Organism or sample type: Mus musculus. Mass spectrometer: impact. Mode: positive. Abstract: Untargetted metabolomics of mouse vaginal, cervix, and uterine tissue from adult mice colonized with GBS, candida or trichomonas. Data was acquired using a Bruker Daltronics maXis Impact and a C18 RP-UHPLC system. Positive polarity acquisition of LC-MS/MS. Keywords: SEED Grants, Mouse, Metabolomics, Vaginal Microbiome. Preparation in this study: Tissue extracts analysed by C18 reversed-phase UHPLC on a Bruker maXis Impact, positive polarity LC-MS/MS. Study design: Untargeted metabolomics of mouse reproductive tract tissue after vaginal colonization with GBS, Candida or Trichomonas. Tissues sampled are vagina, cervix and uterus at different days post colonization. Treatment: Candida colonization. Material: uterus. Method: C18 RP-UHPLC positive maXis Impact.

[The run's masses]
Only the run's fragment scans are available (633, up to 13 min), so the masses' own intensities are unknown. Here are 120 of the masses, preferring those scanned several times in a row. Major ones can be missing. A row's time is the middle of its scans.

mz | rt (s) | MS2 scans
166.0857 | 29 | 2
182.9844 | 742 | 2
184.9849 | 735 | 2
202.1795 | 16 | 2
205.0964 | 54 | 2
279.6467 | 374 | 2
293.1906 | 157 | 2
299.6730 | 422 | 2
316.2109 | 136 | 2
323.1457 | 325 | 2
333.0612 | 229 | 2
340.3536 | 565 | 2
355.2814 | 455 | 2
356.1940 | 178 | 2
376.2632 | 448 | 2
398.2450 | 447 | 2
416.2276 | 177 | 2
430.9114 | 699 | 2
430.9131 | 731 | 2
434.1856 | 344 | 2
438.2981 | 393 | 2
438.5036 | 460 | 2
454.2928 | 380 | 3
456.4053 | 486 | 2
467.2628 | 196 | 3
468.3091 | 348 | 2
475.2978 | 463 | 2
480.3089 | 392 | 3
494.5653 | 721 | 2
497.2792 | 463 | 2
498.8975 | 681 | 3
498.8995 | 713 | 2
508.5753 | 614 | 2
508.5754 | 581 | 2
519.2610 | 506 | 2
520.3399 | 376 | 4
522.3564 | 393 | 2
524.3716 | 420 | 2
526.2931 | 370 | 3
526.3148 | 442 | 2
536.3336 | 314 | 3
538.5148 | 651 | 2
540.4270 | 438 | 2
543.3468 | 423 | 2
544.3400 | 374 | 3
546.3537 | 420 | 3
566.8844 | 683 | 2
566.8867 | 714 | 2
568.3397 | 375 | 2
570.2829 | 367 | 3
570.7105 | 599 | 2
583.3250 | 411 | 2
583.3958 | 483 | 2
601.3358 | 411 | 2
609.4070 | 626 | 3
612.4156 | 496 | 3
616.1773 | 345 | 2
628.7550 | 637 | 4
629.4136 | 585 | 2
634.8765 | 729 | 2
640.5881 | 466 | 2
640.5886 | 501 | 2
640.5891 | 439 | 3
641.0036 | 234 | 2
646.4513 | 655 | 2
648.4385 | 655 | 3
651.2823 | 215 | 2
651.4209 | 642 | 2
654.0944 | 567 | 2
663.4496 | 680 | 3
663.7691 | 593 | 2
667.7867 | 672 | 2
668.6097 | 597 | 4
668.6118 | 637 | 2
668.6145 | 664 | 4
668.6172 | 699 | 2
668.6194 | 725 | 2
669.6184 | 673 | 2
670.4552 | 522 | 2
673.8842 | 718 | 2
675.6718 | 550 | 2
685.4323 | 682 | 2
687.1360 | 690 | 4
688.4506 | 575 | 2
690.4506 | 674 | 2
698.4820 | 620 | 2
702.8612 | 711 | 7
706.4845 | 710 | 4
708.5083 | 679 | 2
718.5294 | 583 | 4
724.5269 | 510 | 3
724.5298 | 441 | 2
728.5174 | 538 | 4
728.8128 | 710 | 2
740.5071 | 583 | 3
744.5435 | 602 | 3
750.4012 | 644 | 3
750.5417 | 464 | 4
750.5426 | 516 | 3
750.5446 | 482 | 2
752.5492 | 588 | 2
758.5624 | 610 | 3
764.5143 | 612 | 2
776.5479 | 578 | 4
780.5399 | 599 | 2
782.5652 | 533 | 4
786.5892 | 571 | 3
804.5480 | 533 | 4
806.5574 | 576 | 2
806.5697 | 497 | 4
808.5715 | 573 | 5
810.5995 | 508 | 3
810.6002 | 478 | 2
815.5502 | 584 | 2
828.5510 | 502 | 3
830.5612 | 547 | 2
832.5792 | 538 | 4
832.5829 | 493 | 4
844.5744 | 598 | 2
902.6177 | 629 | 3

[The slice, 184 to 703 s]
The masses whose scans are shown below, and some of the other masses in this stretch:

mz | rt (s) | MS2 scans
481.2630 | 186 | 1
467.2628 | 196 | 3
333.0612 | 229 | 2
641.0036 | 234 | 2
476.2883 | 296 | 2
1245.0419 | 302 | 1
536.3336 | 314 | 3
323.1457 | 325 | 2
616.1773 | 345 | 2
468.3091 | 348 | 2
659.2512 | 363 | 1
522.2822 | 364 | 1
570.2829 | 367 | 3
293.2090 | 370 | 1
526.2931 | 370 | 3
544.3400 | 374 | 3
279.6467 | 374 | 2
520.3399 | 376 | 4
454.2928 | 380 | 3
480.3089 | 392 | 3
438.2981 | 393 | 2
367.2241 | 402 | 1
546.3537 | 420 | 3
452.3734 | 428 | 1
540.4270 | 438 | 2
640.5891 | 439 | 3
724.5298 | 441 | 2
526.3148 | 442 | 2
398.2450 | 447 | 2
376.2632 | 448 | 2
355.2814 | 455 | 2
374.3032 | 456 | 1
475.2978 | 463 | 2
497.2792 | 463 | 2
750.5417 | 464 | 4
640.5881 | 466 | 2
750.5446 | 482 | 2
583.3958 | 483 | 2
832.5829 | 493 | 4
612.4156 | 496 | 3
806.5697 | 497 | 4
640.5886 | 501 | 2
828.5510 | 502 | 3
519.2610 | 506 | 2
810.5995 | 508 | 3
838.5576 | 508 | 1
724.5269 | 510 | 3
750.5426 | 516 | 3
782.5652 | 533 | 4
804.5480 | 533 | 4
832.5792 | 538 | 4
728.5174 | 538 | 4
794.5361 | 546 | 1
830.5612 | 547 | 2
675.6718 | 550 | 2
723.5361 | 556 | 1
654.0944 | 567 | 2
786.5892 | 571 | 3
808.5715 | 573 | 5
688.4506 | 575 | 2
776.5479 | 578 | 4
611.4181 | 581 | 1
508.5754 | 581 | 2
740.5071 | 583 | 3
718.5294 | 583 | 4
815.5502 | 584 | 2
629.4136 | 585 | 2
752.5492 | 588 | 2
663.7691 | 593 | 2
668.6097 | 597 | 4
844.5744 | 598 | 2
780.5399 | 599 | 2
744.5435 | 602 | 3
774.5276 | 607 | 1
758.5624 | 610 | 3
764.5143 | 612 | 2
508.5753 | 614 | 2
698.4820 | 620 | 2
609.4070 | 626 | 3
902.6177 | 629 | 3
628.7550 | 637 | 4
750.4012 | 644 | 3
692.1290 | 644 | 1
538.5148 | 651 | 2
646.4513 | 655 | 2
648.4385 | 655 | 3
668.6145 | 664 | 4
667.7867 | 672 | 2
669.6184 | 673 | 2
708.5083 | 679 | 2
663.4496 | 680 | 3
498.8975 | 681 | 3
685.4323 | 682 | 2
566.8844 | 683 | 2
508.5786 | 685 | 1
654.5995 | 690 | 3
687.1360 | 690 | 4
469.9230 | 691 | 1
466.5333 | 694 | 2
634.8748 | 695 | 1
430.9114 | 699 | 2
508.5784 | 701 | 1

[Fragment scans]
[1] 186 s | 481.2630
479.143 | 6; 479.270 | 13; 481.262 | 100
Ion formula C20H42NaO11+; adduct and structure open. This ion alone may not settle the call.

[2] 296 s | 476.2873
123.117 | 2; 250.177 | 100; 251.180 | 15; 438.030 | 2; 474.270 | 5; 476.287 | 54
Tentative formulas, best first: C23H42NO9+, score 0.10. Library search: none.

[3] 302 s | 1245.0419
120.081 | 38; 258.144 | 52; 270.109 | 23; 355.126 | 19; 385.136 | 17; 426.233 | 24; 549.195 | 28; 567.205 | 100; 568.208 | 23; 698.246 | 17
By mass alone: 120.081 C8H10N+. Possible markers: 120.081 (phenylalanine immonium). No confident formula. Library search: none.

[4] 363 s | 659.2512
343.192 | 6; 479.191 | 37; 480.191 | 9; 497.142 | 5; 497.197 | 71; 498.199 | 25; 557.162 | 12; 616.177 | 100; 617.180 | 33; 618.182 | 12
Precursor loses C6H10O5 to 497.197, C6H12O6 to 479.191. No confident formula. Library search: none.

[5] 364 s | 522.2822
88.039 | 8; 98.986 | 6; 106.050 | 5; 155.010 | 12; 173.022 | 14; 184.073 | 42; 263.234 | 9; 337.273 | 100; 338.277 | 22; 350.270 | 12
Probably LPS 18:2, C24H44NO9P, as [M+H]+.
Assigned peaks:
350.270 = C21H36NO3+
337.273 = C21H37O3+
173.022 = C3H10O6P+
155.010 = C3H8O5P+
106.050 = C3H8NO3+
88.039 = C3H6NO2+

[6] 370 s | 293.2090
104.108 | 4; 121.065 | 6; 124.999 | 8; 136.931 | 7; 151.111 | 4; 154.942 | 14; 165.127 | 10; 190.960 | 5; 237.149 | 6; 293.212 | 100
Ion formula probably C18H29O3+. A better scan would help confirm this.

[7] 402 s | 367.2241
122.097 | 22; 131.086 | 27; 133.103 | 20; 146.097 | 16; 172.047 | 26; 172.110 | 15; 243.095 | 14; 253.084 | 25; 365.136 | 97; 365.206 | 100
By mass alone: 146.097 C10H12N+, 131.086 C10H11+, 122.097 C8H12N+. No confident formula. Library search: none.

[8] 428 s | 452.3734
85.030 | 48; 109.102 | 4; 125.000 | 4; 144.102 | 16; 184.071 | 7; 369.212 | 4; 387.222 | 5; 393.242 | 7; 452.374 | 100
Ion formula C27H50NO4+; adduct and structure open. A better scan would help confirm this.

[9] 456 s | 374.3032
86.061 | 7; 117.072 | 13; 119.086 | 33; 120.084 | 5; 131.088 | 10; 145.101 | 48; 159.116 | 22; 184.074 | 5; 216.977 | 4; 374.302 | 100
By mass alone: 145.101 C11H13+, 119.086 C9H11+, 86.061 C4H8NO+. Tentative formulas, best first: C24H40NO2+, score 0.30. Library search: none.

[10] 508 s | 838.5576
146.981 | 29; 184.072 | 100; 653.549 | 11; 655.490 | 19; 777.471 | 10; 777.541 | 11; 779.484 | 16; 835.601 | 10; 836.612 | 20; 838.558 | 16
Ion formula probably C46H81NO10P+.
Assigned peaks:
838.558 = C46H81NO10P+ (precursor)
779.484 = C43H72O10P+

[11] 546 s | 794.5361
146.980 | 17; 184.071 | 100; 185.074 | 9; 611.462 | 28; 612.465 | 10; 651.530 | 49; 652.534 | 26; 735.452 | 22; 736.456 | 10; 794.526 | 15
Ion formula probably C44H77NO9P+.
Assigned peaks:
794.526 = C44H77NO9P+ (precursor)
611.462 = C39H64O3P+
146.980 = C3HNO6+•

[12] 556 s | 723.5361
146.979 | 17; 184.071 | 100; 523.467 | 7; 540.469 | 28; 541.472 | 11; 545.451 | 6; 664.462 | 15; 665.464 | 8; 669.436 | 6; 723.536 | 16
Ion formula probably C39H77N2NaO6P+. A better scan would help confirm this.

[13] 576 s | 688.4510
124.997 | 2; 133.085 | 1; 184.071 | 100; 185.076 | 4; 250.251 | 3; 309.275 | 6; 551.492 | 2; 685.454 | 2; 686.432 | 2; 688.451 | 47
Ion formula probably C36H67NO9P+. A better scan would help confirm this.

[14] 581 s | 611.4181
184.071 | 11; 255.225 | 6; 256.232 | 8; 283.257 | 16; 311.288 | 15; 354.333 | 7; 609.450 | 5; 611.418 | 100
Ion formula probably C33H60N2O6P+. A better scan would help confirm this.

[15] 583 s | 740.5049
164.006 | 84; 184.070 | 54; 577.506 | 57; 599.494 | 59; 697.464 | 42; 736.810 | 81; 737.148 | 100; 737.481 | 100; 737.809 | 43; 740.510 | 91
No confident formula. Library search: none.

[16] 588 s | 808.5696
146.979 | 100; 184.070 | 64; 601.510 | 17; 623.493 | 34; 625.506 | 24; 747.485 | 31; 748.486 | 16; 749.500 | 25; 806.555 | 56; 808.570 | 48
Precursor loses C3H9N to 749.500. No confident formula. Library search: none.

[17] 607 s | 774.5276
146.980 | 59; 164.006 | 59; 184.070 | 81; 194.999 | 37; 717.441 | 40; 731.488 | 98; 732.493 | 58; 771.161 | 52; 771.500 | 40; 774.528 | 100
Ion formula probably C41H77NO10P+.
Assigned peaks:
774.528 = C41H77NO10P+ (precursor)
732.493 = C39H73O10P+•
731.488 = C39H72O10P+
146.980 = C3HNO6+•

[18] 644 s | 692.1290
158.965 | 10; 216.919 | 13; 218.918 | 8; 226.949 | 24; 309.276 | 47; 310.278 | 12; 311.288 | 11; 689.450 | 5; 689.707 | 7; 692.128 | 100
Likely inorganic or metal-containing ion. A better scan would help confirm this.

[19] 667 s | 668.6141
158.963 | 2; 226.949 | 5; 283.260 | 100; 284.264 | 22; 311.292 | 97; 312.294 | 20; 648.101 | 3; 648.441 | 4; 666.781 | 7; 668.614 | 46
Ion formula probably C41H82NO5+. A better scan would help confirm this.

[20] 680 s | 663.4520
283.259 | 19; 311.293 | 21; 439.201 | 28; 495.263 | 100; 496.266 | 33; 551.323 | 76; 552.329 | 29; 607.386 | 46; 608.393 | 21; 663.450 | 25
Ion formula C42H64O4P+; adduct and structure open. A better scan would help confirm this.

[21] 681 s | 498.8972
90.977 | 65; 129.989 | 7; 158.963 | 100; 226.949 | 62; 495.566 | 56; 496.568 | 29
Likely salt cluster ion.

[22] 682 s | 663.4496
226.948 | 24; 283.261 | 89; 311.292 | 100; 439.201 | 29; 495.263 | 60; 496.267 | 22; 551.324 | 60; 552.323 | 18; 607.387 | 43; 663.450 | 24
Ion formula C42H64O4P+; adduct and structure open. A better scan would help confirm this.

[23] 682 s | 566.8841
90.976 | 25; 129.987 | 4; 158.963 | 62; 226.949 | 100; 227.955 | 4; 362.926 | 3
Likely salt cluster ion.

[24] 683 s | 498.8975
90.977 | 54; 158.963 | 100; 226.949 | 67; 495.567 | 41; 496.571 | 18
Likely salt cluster ion.

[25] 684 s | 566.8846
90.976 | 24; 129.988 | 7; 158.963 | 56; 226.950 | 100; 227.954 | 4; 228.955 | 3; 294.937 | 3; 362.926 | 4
Likely salt cluster ion.

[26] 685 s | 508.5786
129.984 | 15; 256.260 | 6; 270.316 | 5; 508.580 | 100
Ion formula probably C35H74N+. A better scan would help confirm this.

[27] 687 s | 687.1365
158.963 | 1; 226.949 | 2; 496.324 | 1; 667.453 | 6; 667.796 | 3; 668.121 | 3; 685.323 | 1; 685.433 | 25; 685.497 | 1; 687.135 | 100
Likely inorganic or metal-containing ion. A better scan would help confirm this.

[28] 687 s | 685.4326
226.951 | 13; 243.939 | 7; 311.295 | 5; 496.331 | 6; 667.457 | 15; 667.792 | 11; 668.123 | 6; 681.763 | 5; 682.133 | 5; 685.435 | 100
Ion formula probably C42H63NaO4P+. This ion alone may not settle the call.

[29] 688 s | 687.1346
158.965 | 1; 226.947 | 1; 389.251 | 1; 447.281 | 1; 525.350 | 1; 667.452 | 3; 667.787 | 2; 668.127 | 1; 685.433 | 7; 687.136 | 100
Likely inorganic or metal-containing ion. A better scan would help confirm this.

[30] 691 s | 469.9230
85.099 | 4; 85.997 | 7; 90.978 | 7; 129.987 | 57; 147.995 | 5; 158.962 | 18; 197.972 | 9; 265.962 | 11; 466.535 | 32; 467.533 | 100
Likely inorganic or metal-containing ion.

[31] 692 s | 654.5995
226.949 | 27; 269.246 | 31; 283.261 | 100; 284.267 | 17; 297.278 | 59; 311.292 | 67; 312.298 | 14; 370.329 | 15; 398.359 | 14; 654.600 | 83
Ion formula probably C40H80NO5+. A better scan would help confirm this.

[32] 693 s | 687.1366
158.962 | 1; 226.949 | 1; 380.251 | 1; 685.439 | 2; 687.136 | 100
Likely inorganic or metal-containing ion. A better scan would help confirm this.

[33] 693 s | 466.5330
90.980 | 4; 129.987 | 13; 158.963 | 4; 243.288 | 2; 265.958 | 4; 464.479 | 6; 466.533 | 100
Likely inorganic or metal-containing ion. A better scan would help confirm this.

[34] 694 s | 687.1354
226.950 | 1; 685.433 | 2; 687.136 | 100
Likely inorganic or metal-containing ion. A better scan would help confirm this.

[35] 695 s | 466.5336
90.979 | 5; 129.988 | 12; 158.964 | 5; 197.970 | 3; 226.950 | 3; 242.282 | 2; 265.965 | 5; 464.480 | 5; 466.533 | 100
Likely inorganic or metal-containing ion.

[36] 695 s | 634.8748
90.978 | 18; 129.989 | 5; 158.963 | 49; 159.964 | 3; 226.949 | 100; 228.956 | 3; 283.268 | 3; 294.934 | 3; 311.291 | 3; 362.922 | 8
Likely salt cluster ion.

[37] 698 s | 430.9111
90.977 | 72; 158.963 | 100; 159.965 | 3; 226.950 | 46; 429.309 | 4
Likely salt cluster ion.

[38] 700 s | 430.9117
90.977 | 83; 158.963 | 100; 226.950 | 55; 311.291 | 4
Likely salt cluster ion.

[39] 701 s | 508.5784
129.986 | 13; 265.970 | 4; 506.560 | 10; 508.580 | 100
Likely inorganic or metal-containing ion.

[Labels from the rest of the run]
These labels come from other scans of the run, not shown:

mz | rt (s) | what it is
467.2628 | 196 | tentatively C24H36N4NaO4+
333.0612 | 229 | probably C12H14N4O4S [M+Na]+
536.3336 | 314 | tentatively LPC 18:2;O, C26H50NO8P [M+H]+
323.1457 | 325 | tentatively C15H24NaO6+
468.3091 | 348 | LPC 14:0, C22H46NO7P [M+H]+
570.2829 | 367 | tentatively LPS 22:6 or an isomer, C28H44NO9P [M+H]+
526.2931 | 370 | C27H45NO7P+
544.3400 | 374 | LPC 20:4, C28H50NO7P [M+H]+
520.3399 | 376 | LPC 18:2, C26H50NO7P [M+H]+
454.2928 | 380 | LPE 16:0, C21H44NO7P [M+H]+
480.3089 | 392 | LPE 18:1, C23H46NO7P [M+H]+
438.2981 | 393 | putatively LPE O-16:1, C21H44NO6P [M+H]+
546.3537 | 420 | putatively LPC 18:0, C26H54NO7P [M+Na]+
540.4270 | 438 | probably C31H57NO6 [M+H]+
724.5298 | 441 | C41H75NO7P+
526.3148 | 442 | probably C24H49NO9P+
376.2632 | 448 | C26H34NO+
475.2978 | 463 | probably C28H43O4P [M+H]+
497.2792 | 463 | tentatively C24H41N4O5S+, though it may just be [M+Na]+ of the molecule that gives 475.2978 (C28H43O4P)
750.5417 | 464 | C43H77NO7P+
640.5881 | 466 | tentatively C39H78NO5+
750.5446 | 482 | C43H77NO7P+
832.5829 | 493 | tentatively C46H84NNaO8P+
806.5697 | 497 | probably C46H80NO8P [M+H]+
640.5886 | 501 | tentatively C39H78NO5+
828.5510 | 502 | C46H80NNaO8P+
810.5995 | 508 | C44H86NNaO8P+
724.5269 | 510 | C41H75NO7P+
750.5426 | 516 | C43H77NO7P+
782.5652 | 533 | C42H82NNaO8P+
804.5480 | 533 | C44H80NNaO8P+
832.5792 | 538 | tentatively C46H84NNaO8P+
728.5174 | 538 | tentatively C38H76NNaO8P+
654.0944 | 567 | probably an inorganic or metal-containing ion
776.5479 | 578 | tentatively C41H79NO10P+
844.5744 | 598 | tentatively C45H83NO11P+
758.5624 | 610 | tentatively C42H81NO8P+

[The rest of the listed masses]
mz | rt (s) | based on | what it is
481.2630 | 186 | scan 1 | probably C20H42NaO11+
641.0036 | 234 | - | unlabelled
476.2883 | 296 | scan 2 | unlabelled
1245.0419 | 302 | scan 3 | unlabelled
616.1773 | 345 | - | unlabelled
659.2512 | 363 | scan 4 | unlabelled
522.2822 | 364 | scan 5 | likely LPS 18:2, C24H44NO9P [M+H]+
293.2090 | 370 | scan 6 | tentatively C18H29O3+
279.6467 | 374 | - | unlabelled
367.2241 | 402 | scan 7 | unlabelled
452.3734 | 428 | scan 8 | probably C27H50NO4+
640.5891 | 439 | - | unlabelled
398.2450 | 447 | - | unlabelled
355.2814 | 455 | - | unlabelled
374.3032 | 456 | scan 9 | unlabelled
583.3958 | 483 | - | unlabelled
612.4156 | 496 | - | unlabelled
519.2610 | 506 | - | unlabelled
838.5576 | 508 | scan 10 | tentatively C46H81NO10P+
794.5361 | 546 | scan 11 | tentatively C44H77NO9P+
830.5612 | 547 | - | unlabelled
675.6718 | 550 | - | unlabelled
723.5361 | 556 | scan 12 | tentatively C39H77N2NaO6P+
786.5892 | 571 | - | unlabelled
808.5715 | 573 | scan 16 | unlabelled
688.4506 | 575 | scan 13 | tentatively C36H67NO9P+
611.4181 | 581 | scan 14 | tentatively C33H60N2O6P+
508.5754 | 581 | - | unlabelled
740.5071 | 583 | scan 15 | unlabelled
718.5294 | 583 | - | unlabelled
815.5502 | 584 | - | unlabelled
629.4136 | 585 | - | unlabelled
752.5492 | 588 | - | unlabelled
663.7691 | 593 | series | probably a PEG-type polymer or detergent, in a series with steps of C2H4O
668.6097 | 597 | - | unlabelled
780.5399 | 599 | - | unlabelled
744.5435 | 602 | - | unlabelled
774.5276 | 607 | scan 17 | tentatively C41H77NO10P+
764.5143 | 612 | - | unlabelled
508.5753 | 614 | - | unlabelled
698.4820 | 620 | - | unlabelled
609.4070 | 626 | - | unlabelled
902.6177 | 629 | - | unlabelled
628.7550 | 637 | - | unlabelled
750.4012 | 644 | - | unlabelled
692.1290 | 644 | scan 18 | probably an inorganic or metal-containing ion
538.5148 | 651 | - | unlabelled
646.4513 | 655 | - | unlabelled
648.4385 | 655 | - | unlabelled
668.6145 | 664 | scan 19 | tentatively C41H82NO5+
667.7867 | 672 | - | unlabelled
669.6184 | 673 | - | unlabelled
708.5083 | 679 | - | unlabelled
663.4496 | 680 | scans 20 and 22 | probably C42H64O4P+
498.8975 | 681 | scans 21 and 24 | probably a salt cluster ion
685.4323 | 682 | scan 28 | tentatively C42H63NaO4P+
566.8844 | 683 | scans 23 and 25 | probably a salt cluster ion
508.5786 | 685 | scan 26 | tentatively C35H74N+
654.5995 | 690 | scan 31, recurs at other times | tentatively C40H80NO5+ (perhaps background, or a peak's tail)
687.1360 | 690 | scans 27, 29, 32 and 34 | probably an inorganic or metal-containing ion
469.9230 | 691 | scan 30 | probably an inorganic or metal-containing ion
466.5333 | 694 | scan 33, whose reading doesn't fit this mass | unlabelled
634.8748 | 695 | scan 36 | probably a salt cluster ion
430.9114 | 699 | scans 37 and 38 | probably a salt cluster ion
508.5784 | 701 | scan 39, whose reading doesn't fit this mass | unlabelled